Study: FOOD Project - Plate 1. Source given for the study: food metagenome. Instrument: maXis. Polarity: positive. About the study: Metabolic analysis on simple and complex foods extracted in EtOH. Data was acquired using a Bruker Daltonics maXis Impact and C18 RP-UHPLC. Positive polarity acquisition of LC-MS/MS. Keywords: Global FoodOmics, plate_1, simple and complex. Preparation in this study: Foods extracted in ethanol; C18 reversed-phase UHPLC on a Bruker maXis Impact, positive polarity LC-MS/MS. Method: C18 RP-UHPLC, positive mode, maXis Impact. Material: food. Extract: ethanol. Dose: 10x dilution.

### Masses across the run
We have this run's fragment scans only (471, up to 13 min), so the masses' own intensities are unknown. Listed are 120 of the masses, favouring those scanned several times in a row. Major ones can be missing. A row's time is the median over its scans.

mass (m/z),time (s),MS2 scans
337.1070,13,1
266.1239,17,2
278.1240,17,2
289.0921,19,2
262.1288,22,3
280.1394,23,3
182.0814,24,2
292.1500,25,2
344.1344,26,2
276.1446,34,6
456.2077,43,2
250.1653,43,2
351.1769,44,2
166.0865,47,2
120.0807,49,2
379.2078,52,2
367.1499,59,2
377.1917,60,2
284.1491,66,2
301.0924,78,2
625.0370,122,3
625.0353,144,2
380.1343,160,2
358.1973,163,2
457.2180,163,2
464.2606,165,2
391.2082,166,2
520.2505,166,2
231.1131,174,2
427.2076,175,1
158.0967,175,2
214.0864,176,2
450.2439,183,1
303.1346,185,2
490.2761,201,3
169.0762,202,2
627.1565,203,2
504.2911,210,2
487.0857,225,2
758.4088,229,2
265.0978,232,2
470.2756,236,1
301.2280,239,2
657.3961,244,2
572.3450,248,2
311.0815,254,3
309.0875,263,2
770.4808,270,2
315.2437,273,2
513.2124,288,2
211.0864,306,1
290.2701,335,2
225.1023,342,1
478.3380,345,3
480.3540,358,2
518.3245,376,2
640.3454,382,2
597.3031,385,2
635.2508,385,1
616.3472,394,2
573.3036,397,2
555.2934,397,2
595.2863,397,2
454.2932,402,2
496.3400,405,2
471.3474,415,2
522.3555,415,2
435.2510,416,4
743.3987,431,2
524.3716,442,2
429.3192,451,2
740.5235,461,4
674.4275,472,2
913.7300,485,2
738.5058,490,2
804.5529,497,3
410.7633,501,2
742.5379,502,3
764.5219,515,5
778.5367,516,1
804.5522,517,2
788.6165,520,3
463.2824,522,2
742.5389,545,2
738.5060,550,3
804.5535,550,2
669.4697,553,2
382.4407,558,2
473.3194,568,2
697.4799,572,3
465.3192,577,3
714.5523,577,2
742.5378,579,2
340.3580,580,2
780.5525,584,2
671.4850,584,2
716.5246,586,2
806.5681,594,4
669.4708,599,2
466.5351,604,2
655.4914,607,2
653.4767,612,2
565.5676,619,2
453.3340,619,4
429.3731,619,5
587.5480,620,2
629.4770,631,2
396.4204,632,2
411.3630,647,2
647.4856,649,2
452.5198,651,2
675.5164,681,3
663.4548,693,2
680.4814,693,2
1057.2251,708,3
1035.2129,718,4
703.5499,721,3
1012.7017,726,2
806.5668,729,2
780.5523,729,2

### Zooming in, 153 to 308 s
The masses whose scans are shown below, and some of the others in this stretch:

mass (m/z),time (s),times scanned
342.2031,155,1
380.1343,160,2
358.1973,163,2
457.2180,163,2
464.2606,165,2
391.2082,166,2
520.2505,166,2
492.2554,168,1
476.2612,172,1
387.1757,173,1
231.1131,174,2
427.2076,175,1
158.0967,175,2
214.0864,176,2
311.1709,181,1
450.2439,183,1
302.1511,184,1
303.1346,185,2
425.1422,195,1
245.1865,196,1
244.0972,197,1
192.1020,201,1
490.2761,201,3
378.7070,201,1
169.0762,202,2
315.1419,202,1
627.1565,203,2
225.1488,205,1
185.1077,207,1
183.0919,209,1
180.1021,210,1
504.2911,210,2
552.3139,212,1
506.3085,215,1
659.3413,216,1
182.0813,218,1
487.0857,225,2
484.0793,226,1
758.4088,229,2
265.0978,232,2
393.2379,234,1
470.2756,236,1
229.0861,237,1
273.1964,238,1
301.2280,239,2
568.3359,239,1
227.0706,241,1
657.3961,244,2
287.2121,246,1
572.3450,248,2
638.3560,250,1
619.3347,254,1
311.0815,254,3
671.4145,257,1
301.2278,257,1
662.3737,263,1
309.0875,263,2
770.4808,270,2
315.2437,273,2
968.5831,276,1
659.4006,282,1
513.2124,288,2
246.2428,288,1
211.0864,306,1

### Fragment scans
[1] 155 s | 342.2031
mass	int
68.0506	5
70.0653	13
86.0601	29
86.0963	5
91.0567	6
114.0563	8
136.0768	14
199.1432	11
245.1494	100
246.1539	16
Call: Likely formula C16H27N3O5 ([M+H]+, ion C16H28N3O5+). Estimated probability 0.95. Likely class: Carboxylic acids and derivatives.
Ranked candidates for C16H27N3O5 [M+H]+:
- CCC(C)C(NC(=O)C1CC(O)CN1C(=O)C1CCCN1)C(=O)O (in silico) (9%)
- CC(C)CC(NC(=O)C1CC(O)CN1C(=O)C1CCCN1)C(=O)O (in silico) (5%)
- other (86%)
Peak assignments:
- 70.0653 = C4H8N+
- 86.0601 = C4H8NO+
- 86.0963 = C5H12N+
- 199.1432 = C10H19N2O2+
- 245.1494 = C11H21N2O4+ (loss of C5H7NO)

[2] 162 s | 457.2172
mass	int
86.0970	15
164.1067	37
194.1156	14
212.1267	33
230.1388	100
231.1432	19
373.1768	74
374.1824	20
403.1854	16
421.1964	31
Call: Likely formula C21H32N2O9 ([M+H]+, ion C21H33N2O9+). Estimated probability 0.96. Likely class: Carboxylic acids and derivatives.
Peak assignments:
- 86.0970 = C5H12N+
- 164.1067 = C10H14NO+
- 230.1388 = C11H20NO4+
- 373.1768 = C20H25N2O5+
- 403.1854 = C21H27N2O6+ (loss of 3 H2O)
- 421.1964 = C21H29N2O7+ (loss of 2 H2O)

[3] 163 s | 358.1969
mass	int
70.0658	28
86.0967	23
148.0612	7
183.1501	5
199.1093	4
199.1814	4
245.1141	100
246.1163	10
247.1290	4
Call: Ion formula C16H28N3O6+; adduct and structure open.

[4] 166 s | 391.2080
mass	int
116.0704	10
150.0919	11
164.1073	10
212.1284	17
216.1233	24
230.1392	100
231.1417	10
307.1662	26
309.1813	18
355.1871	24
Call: Likely formula C17H30N2O8 ([M+H]+, ion C17H31N2O8+). Estimated probability 0.92. Likely class: Carboxylic acids and derivatives.
Ranked candidates for C17H30N2O8 [M+H]+:
- CC(C)CC(NCC(=O)C(O)C(O)C(O)CO)C(=O)N1CCCC1C(=O)O (in silico) (17%)
- CCC(C)C(NCC(=O)C(O)C(O)C(O)CO)C(=O)N1CCCC1C(=O)O (in silico) (3%)
- other (80%)
Peak assignments:
- 116.0704 = C5H10NO2+
- 150.0919 = C9H12NO+
- 164.1073 = C10H14NO+
- 212.1284 = C11H18NO3+
- 216.1233 = C10H18NO4+
- 230.1392 = C11H20NO4+
- 309.1813 = C16H25N2O4+
- 355.1871 = C17H27N2O6+ (loss of 2 H2O)

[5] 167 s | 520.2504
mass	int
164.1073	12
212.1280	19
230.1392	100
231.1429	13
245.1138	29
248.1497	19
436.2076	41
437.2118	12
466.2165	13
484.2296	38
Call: Likely formula C22H37N3O11 ([M+H]+, ion C22H38N3O11+). Estimated probability 0.77. Likely class: Carboxylic acids and derivatives.
Peak assignments:
- 164.1073 = C10H14NO+
- 212.1280 = C11H18NO3+
- 230.1392 = C11H20NO4+
- 245.1138 = C10H17N2O5+
- 248.1497 = C11H22NO5+
- 436.2076 = C21H30N3O7+
- 466.2165 = C22H32N3O8+ (loss of 3 H2O)
- 484.2296 = C22H34N3O9+ (loss of 2 H2O)

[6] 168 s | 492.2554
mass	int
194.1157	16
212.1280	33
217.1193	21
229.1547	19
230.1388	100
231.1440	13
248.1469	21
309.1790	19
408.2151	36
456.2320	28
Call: Best ion formula, uncertain: C21H38N3O10+. Estimated probability 0.63.
Peak assignments:
- 212.1280 = C11H18NO3+
- 229.1547 = C11H21N2O3+
- 230.1388 = C11H20NO4+
- 456.2320 = C21H34N3O8+ (loss of 2 H2O)

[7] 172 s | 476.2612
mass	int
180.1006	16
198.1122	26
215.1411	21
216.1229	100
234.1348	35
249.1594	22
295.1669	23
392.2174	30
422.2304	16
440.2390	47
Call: Precursor loses 2 H2O to 440.2390.

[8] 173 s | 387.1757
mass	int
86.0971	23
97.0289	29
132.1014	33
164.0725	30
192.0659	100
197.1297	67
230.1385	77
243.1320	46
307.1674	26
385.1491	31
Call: By mass alone: 132.1014 C6H14NO2+, 97.0289 C5H5O2+.

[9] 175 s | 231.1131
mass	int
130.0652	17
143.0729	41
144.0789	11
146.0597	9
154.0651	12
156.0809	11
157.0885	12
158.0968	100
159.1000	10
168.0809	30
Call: Level 2: Tetrahydroharman-3-carboxylic acid | C13H14N2O2 | [M+H]+ | c12c([nH]c3ccccc13)C(C)NC(C(=O)O)C2. Compound class: Harmala alkaloids.
Peak assignments:
- 130.0652 = C9H8N+ indolylmethyl (quinolinium)
- 143.0729 = C10H9N+•
- 146.0597 = C9H8NO+ (loss of C4H7NO)
- 154.0651 = C11H8N+ (loss of C2H7NO2)
- 156.0809 = C11H10N+ (loss of C2H5NO2)
- 157.0885 = C11H11N+•
- 158.0968 = C11H12N+ (loss of C2H3NO2)
- 168.0809 = C12H10N+ (loss of CH5NO2)

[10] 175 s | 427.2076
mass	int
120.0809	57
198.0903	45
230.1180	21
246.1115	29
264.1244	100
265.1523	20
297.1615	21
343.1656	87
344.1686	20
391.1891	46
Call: Likely formula C20H30N2O8 ([M+H]+, ion C20H31N2O8+). Estimated probability 0.95. Likely class: Carboxylic acids and derivatives.
Ranked candidates for C20H30N2O8 [M+H]+:
- CC(C)C(NC(=O)C(Cc1ccccc1)NCC(=O)C(O)C(O)C(O)CO)C(=O)O (in silico) (13%)
- other (87%)
Peak assignments:
- 120.0809 = C8H10N+
- 198.0903 = C13H12NO+
- 230.1180 = C14H16NO2+
- 246.1115 = C14H16NO3+
- 343.1656 = C19H23N2O4+

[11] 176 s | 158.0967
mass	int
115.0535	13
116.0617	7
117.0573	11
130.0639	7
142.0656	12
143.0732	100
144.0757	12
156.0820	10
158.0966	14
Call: Ion formula C11H12N+; adduct and structure open. Possibly formed in the source. Estimated probability 1.00.
Peak assignments:
- 115.0535 = C9H7+ (loss of C2H5N)
- 117.0573 = C8H7N+•
- 142.0656 = C10H8N+ (loss of CH4)
- 143.0732 = C10H9N+•
- 158.0966 = C11H12N+ (precursor)

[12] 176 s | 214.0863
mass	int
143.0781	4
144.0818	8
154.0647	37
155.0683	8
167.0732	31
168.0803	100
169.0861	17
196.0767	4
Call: Elutes with scan 9, and the two masses fit one molecule, C13H14N2O2, as [M+H]+ there and [M+H-NH3]+ here. That would make the ion C13H12NO2+.
Ranked candidates for C13H11NO2 [M+H]+:
- 5-(1H-indol-3-yl)penta-2,4-dienoic acid, O=C(O)C=CC=Cc1c[nH]c2ccccc12 (7%)
- 2-(3H-pyrrolo[1,2-a]indol-3-yl)acetic acid, O=C(O)CC1C=Cn2c1cc1ccccc12 (5%)
- other (88%)
Peak assignments:
- 154.0647 = C11H8N+ (loss of C2H4O2)
- 167.0732 = C12H9N+•
- 168.0803 = C12H10N+ (loss of CH2O2)

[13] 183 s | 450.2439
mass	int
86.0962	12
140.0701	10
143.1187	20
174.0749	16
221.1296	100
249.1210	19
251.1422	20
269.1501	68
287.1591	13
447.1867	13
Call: By mass alone: 140.0701 C7H10NO2+, 86.0962 C5H12N+.

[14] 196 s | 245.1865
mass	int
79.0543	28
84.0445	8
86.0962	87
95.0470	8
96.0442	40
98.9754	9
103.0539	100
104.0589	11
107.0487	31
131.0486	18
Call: Tentatively H-Ile-Leu-OH, CCC(C)C(N)C(=O)NC(CC(C)C)C(=O)O or a related isomer (C12H24N2O3, [M+H]+). Estimated probability 0.67. Likely class: Carboxylic acids and derivatives. A better scan would help confirm this.
Peak assignments:
- 79.0543 = C6H7+
- 84.0445 = C4H6NO+
- 86.0962 = C5H12N+
- 96.0442 = C5H6NO+
- 103.0539 = C8H7+
- 107.0487 = C7H7O+
- 131.0486 = C9H7O+

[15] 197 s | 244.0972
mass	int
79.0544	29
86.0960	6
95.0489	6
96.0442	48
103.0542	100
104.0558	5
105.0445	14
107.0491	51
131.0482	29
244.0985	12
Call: Likely formula C14H13NO3 ([M+H]+, ion C14H14NO3+). Estimated probability 0.73.
Ranked candidates:
- 3-phenyl-2-pyridin-2-yloxypropanoic acid, O=C(O)C(Cc1ccccc1)Oc1ccccn1 as [M+H]+ (15%)
- 2-(2-formylpyrrol-1-yl)-3-phenylpropanoic acid, O=Cc1cccn1C(Cc1ccccc1)C(=O)O as [M+H]+ (6%)
- 2-(3-hydroxypyridin-1-ium-1-yl)-3-phenylpropanoate, O=C(O)C(Cc1ccccc1)[n+]1cccc(O)c1 as [M]+ (4%)
- 3-(4-oxo-1-pyridinyl)-2-phenylpropanoic acid, O=C(O)C(Cn1ccc(=O)cc1)c1ccccc1 as [M+H]+ (4%)
- other (71%)
Peak assignments:
- 79.0544 = C6H7+
- 95.0489 = C6H7O+
- 96.0442 = C5H6NO+
- 103.0542 = C8H7+
- 107.0491 = C7H7O+
- 131.0482 = C9H7O+
- 244.0985 = C14H14NO3+ (precursor)

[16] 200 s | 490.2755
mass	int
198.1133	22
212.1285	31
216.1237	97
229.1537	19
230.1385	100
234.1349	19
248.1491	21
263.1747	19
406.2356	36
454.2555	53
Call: Likely formula C22H39N3O9 ([M+H]+, ion C22H40N3O9+). Estimated probability 0.93. Likely class: Carboxylic acids and derivatives.
Peak assignments:
- 212.1285 = C11H18NO3+
- 216.1237 = C10H18NO4+
- 229.1537 = C11H21N2O3+
- 230.1385 = C11H20NO4+
- 248.1491 = C11H22NO5+
- 263.1747 = C15H23N2O2+
- 454.2555 = C22H36N3O7+ (loss of 2 H2O)

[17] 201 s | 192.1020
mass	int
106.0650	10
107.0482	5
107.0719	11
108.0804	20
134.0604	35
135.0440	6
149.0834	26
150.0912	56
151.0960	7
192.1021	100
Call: Ion formula C11H14NO2+; adduct and structure open. Estimated probability 1.00. Likely class: Pyridines and derivatives.
Peak assignments:
- 106.0650 = C7H8N+ (loss of C4H6O2)
- 107.0482 = C7H7O+ (loss of C4H7NO)
- 107.0719 = C7H9N+•
- 108.0804 = C7H10N+ (loss of C4H4O2)
- 134.0604 = C8H8NO+ (loss of C3H6O)
- 135.0440 = C8H7O2+ (loss of C3H7N)
- 149.0834 = C9H11NO+•
- 150.0912 = C9H12NO+ (loss of C2H2O)
- 192.1021 = C11H14NO2+ (precursor)

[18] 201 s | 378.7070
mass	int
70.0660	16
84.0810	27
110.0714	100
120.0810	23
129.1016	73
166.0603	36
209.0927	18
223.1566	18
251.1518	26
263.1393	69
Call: By mass alone: 166.0603 C7H8N3O2+, 120.0810 C8H10N+, 110.0714 C5H8N3+, 84.0810 C5H10N+.

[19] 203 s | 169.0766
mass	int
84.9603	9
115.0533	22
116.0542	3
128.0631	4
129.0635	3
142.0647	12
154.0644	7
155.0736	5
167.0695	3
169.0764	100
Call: Ion formula C11H9N2+; adduct and structure open. A better scan would help confirm this.

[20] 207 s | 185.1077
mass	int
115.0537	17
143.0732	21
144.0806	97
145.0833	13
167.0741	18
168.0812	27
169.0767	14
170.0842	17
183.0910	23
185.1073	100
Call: Ion formula C12H13N2+; adduct and structure open. Estimated probability 1.00. Likely class: Harmala alkaloids.
Peak assignments:
- 115.0537 = C9H7+ (loss of C3H6N2)
- 143.0732 = C10H9N+•
- 144.0806 = C10H10N+ (loss of C2H3N)
- 168.0812 = C12H10N+ (loss of NH3)
- 169.0767 = C11H9N2+ (loss of CH4)
- 170.0842 = C11H10N2+•
- 185.1073 = C12H13N2+ (precursor)

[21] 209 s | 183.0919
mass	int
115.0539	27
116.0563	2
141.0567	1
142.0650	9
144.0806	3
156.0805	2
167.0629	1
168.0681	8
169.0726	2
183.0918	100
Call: Ion formula C12H11N2+; adduct and structure open. Estimated probability 1.00. Likely class: Harmala alkaloids.
Peak assignments:
- 115.0539 = C9H7+ (loss of C3H4N2)
- 142.0650 = C10H8N+ (loss of C2H3N)
- 144.0806 = C10H10N+ (loss of C2HN)
- 156.0805 = C11H10N+ (loss of HCN)
- 168.0681 = C11H8N2+•
- 183.0918 = C12H11N2+ (precursor)

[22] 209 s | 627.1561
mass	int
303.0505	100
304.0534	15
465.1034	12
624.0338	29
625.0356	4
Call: Ion formula C27H31O17+; adduct and structure open. Estimated probability 0.99. Likely class: Flavonoids.
Ranked candidates:
- Delphinidin 3,5-diglucoside, OCC1OC(Oc2cc3c(OC4OC(CO)C(O)C(O)C4O)cc(O)cc3[o+]c2-c2cc(O)c(O)c(O)c2)C(O)C(O)C1O as [M]+ (18%)
- q-Gal-glu, O=c1c(OC2OC(CO)C(O)C(O)C2O)c(-c2ccc(O)c(O)c2)oc2cc(OC3OC(CO)C(O)C(O)C3O)cc(O)c12 as [M+H]+ (8%)
- other (74%)
Peak assignments:
- 303.0505 = C15H11O7+
- 465.1034 = C21H21O12+

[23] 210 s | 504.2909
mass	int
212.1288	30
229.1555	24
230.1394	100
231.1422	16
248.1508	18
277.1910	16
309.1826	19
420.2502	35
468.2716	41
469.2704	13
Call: Likely formula C23H41N3O9 ([M+H]+, ion C23H42N3O9+). Estimated probability 0.95. Likely class: Carboxylic acids and derivatives.
Peak assignments:
- 212.1288 = C11H18NO3+
- 229.1555 = C11H21N2O3+
- 230.1394 = C11H20NO4+
- 248.1508 = C14H20N2O2+•
- 277.1910 = C16H25N2O2+
- 420.2502 = C22H34N3O5+
- 468.2716 = C23H38N3O7+ (loss of 2 H2O)

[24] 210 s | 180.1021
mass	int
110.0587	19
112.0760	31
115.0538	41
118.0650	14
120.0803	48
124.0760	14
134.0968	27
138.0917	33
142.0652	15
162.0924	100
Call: Likely formula C10H13NO2 ([M+H]+, ion C10H14NO2+). Estimated probability 0.94.
Peak assignments:
- 112.0760 = C6H10NO+ (loss of C4H4O)
- 115.0538 = C9H7+
- 118.0650 = C8H8N+ (loss of C2H6O2)
- 120.0803 = C8H10N+ (loss of C2H4O2)
- 124.0760 = C7H10NO+ (loss of C3H4O)
- 134.0968 = C9H12N+ (loss of CH2O2)
- 138.0917 = C8H12NO+ (loss of C2H2O)

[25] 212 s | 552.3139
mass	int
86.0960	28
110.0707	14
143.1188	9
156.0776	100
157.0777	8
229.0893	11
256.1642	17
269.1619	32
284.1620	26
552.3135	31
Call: Likely formula C25H41N7O7 ([M+H]+, ion C25H42N7O7+). Estimated probability 0.96. Likely class: Polypeptides.
Peak assignments:
- 86.0960 = C5H12N+
- 110.0707 = C5H8N3+
- 256.1642 = C10H20N6O2+•
- 269.1619 = C14H23NO4+•
- 284.1620 = C14H18N7+
- 552.3135 = C25H42N7O7+ (precursor)

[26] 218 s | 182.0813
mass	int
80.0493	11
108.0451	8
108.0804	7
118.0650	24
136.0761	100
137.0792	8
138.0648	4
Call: Likely formula C9H11NO3 ([M+H]+, ion C9H12NO3+). Estimated probability 0.93.
Ranked candidates for C9H11NO3 [M+H]+:
- 4-(2-Formyl-1H-pyrrol-1-yl)butanoic acid, O=Cc1cccn1CCCC(=O)O (8%)
- 4-(3-formylpyrrol-1-yl)butanoic acid, O=Cc1ccn(CCCC(=O)O)c1 (3%)
- other (89%)
Peak assignments:
- 80.0493 = C5H6N+
- 108.0451 = C6H6NO+ (loss of C3H6O2)
- 108.0804 = C7H10N+ (loss of C2H2O3)
- 118.0650 = C8H8N+ (loss of CH2O2 + H2O)
- 136.0761 = C8H10NO+ (loss of CH2O2)

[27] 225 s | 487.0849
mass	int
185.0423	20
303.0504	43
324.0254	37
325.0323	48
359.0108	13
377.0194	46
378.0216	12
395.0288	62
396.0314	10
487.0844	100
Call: Ion formula C21H20NaO12+; adduct and structure open.

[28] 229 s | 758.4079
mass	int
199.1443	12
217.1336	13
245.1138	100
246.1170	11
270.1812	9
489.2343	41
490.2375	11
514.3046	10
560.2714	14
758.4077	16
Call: Likely formula C37H55N7O10 ([M+H]+, ion C37H56N7O10+). Estimated probability 0.97. Likely class: Carboxylic acids and derivatives.
Ranked candidates for C37H55N7O10 [M+H]+:
- CC(NC(=O)C(NC(=O)C(N)C(C)C)C(C)C)C(=O)N1CCCC1C(=O)NC(Cc1ccccc1)C(=O)N1CCCC1C(=O)NC(CCC(=O)O)C(=O)O (in silico) (12%)
- other (88%)
Peak assignments:
- 199.1443 = C10H19N2O2+
- 217.1336 = C13H17N2O+
- 270.1812 = C13H24N3O3+
- 489.2343 = C24H33N4O7+
- 560.2714 = C27H38N5O8+
- 758.4077 = C37H56N7O10+ (precursor)

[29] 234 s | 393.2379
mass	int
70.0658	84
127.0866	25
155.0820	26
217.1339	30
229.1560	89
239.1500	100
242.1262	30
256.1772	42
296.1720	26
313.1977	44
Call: By mass alone: 127.0866 C6H11N2O+.

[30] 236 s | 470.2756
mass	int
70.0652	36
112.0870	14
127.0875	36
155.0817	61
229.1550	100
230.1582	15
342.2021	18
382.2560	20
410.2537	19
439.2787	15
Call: Precursor loses C2H4O2 to 410.2537. By mass alone: 155.0817 C7H11N2O2+, 112.0870 C5H10N3+, 70.0652 C4H8N+.

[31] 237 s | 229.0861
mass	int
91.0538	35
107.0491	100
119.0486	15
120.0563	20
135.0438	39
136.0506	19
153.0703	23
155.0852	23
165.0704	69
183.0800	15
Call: Likely formula C14H12O3 ([M+H]+, ion C14H13O3+). Estimated probability 0.99. Likely class: Stilbenes.
Ranked candidates for C14H12O3 [M+H]+:
- Resveratrol, Oc1ccc(C=Cc2cc(O)cc(O)c2)cc1 (29%)
- 3-[(E)-2-(3-hydroxyphenyl)ethenyl]benzene-1,2-diol, Oc1cccc(C=Cc2cccc(O)c2O)c1 (8%)
- 4-[(E)-2-(4-hydroxyphenyl)ethenyl]benzene-1,2-diol, Oc1ccc(C=Cc2ccc(O)c(O)c2)cc1 (7%)
- other (56%)
Peak assignments:
- 91.0538 = C7H7+
- 107.0491 = C7H7O+
- 119.0486 = C8H7O+
- 120.0563 = C8H8O+•
- 135.0438 = C8H7O2+ (loss of C6H6O)
- 153.0703 = C12H9+ (loss of C2H4O3)
- 155.0852 = C12H11+ (loss of C2H2O3)
- 165.0704 = C13H9+ (loss of CH2O2 + H2O)
- 183.0800 = C13H11O+ (loss of CH2O2)

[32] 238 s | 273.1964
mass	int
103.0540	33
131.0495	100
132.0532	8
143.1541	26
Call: Formula C17H24N2O ([M+H]+), rings plus double bonds: 7. No structure assigned.
Peak assignments:
- 103.0540 = C8H7+
- 131.0495 = C9H7O+
- 143.1541 = C8H19N2+

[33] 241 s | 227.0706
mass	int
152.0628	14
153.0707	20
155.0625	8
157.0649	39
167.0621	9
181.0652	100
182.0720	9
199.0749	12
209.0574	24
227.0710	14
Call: Likely formula C14H10O3 ([M+H]+, ion C14H11O3+). Estimated probability 0.83.
Ranked candidates for C14H10O3 [M+H]+:
- Dithranol, O=C1c2c(O)cccc2Cc2cccc(O)c21 (22%)
- 2,4,5-phenanthrenetriol, Oc1cc(O)c2c(ccc3cccc(O)c32)c1 (14%)
- other (64%)
Peak assignments:
- 152.0628 = C12H8+•
- 153.0707 = C12H9+ (loss of C2H2O3)
- 157.0649 = C11H9O+ (loss of C3H2O2)
- 181.0652 = C13H9O+ (loss of CH2O2)
- 199.0749 = C13H11O2+ (loss of CO)
- 227.0710 = C14H11O3+ (precursor)

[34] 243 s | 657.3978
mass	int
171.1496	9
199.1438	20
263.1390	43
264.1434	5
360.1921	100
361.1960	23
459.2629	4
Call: Likely CC(C)C(N)C(=O)NC(C(=O)NC(C(=O)N1CCCC1C(=O)N1CCCC1C(=O)NC(Cc1ccccc1)C(=O)O)C(C)C)C(C)C or a close isomer (C34H52N6O7, [M+H]+). Estimated probability 0.72. Likely class: Polypeptides.
Peak assignments:
- 171.1496 = C9H19N2O+
- 199.1438 = C10H19N2O2+
- 263.1390 = C14H19N2O3+
- 360.1921 = C19H26N3O4+

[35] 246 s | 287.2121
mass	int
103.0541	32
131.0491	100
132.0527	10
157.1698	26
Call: Likely formula C18H26N2O ([M+H]+, ion C18H27N2O+). Estimated probability 0.90.
Peak assignments:
- 103.0541 = C8H7+
- 131.0491 = C9H7O+
- 157.1698 = C9H21N2+

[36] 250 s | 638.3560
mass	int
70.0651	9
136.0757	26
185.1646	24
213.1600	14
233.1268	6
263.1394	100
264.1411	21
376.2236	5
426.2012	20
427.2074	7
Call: Likely formula C34H47N5O7 ([M+H]+, ion C34H48N5O7+). Estimated probability 0.90. Likely class: Polypeptides.
Peak assignments:
- 70.0651 = C4H8N+
- 136.0757 = C8H10NO+
- 185.1646 = C10H21N2O+
- 213.1600 = C11H21N2O2+
- 263.1394 = C14H19N2O3+
- 376.2236 = C20H30N3O4+
- 426.2012 = C23H28N3O5+

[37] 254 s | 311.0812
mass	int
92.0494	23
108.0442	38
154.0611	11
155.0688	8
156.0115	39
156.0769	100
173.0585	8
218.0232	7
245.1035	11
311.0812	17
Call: Ion formula C12H15N4O4S+; adduct and structure open. Estimated probability 1.00. Likely class: Benzene and substituted derivatives.
Peak assignments:
- 92.0494 = C6H6N+
- 108.0442 = C6H6NO+
- 154.0611 = C6H8N3O2+
- 156.0115 = C6H6NO2S+
- 156.0769 = C6H10N3O2+
- 218.0232 = C6H8N3O4S+ (loss of C6H7N)
- 245.1035 = C12H13N4O2+ (loss of H2O2S)
- 311.0812 = C12H15N4O4S+ (precursor)

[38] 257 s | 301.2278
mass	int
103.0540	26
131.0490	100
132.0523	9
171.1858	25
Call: Likely formula C19H28N2O ([M+H]+, ion C19H29N2O+). Estimated probability 0.96. Likely class: Cinnamic acids and derivatives.
Ranked candidates for C19H28N2O [M+H]+:
- CC(C)C1CN(C(=O)C=Cc2ccccc2)C(C(C)C)CN1 (in silico) (14%)
- other (86%)
Peak assignments:
- 103.0540 = C8H7+
- 131.0490 = C9H7O+
- 171.1858 = C10H23N2+

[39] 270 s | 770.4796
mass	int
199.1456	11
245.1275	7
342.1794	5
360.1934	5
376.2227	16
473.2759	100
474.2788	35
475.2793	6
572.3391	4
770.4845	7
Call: Likely formula C40H63N7O8 ([M+H]+, ion C40H64N7O8+). Estimated probability 0.96. Likely class: Polypeptides.
Ranked candidates for C40H63N7O8 [M+H]+:
- CC(C)CC(NC(=O)C(Cc1ccccc1)NC(=O)C1CCCN1C(=O)C1CCCN1C(=O)C(NC(=O)C(NC(=O)C(N)C(C)C)C(C)C)C(C)C)C(=O)O (in silico) (15%)
- other (85%)
Peak assignments:
- 245.1275 = C14H17N2O2+
- 360.1934 = C20H22N7+
- 473.2759 = C25H37N4O5+
- 572.3391 = C25H46N7O8+
- 770.4845 = C40H64N7O8+ (precursor)

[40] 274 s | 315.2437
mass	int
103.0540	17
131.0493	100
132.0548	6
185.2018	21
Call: Level 4: C20H30N2O | [M+H]+.
Peak assignments:
- 103.0540 = C8H7+
- 131.0493 = C9H7O+
- 185.2018 = C11H25N2+

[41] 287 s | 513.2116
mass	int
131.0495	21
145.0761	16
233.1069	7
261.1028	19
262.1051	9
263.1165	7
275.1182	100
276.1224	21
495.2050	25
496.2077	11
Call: Likely formula C29H28N4O5 ([M+H]+, ion C29H29N4O5+). Estimated probability 0.98. Likely class: Carboxylic acids and derivatives.
Peak assignments:
- 131.0495 = C9H7O+
- 145.0761 = C9H9N2+
- 233.1069 = C16H13N2+
- 261.1028 = C17H13N2O+
- 275.1182 = C18H15N2O+

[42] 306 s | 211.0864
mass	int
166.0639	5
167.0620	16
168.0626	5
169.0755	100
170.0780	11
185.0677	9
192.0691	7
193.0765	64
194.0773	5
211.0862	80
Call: Level 2: 1-acetyl beta carboline | C13H10N2O | [M+H]+ | CC(=O)c1nccc2c1[nH]c1ccccc12 A positional isomer or stereoisomer could give the same spectrum. Class: Alkaloids and derivatives > Harmala alkaloids.
Peak assignments:
- 169.0755 = C11H9N2+ (loss of C2H2O)
- 193.0765 = C13H9N2+ (loss of H2O)
- 211.0862 = C13H11N2O+ (precursor)

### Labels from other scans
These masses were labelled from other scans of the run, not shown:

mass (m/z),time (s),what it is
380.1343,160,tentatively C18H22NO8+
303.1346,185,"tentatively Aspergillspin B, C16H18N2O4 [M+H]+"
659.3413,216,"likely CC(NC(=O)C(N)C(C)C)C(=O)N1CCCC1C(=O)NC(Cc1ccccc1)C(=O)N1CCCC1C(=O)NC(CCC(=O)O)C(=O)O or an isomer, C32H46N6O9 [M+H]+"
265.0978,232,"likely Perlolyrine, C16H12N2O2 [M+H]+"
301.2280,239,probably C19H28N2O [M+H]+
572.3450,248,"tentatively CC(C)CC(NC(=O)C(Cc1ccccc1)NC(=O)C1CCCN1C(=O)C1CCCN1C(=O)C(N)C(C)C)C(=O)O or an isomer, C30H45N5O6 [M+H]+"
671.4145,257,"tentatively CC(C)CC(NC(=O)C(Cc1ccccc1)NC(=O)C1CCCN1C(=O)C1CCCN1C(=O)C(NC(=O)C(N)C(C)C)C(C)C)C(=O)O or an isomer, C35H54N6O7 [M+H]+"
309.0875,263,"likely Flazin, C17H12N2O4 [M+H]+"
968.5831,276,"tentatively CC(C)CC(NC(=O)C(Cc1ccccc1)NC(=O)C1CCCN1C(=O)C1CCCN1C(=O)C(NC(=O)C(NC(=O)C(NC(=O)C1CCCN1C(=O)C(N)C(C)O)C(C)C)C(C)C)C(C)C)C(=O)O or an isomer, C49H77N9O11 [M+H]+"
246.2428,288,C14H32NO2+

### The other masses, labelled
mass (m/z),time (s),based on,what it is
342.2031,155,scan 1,probably C16H27N3O5 [M+H]+
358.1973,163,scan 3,probably C16H28N3O6+
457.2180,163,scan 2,probably C21H32N2O9 [M+H]+
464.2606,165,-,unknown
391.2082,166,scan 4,probably C17H30N2O8 [M+H]+
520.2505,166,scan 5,probably C22H37N3O11 [M+H]+
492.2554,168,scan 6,tentatively C21H38N3O10+
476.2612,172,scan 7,unknown
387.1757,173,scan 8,unknown
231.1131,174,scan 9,"putatively Tetrahydroharman-3-carboxylic acid, C13H14N2O2 [M+H]+"
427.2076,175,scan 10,probably C20H30N2O8 [M+H]+
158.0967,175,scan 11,C11H12N+
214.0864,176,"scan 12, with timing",probably [M+H-NH3]+ of the molecule that gives 231.1131 (putatively Tetrahydroharman-3-carboxylic acid)
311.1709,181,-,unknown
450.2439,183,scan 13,unknown
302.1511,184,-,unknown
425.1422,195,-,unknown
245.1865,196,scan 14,"tentatively H-Ile-Leu-OH or an isomer, C12H24N2O3 [M+H]+"
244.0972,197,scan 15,probably C14H13NO3 [M+H]+
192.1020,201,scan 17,C11H14NO2+
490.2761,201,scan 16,probably C22H39N3O9 [M+H]+
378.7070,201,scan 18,unknown
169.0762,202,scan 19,probably C11H9N2+
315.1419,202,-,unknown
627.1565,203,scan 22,C27H31O17+
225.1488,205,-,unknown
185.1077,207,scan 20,C12H13N2+
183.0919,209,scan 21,C12H11N2+
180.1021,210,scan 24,probably C10H13NO2 [M+H]+
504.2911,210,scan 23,probably C23H41N3O9 [M+H]+
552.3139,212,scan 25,probably C25H41N7O7 [M+H]+
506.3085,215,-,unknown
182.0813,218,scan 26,probably C9H11NO3 [M+H]+
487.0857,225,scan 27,probably C21H20NaO12+
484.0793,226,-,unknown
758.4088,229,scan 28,probably C37H55N7O10 [M+H]+
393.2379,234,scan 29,unknown
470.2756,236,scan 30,unknown
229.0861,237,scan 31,probably C14H12O3 [M+H]+
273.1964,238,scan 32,probably C17H24N2O [M+H]+
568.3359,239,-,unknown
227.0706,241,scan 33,probably C14H10O3 [M+H]+
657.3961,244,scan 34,"likely CC(C)C(N)C(=O)NC(C(=O)NC(C(=O)N1CCCC1C(=O)N1CCCC1C(=O)NC(Cc1ccccc1)C(=O)O)C(C)C)C(C)C or an isomer, C34H52N6O7 [M+H]+"
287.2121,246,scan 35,probably C18H26N2O [M+H]+
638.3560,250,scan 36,probably C34H47N5O7 [M+H]+
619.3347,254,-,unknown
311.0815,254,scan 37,C12H15N4O4S+
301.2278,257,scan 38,probably C19H28N2O [M+H]+
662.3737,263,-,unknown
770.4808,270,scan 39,probably C40H63N7O8 [M+H]+
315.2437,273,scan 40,probably C20H30N2O [M+H]+
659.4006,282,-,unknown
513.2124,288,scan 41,probably C29H28N4O5 [M+H]+
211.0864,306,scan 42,"putatively 1-acetyl beta carboline, C13H10N2O [M+H]+"

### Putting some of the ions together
- At 174 s, 2 masses probably come from one molecule, putatively Tetrahydroharman-3-carboxylic acid (C13H14N2O2): 231.1131 [M+H]+ and 214.0864 [M+H-NH3]+.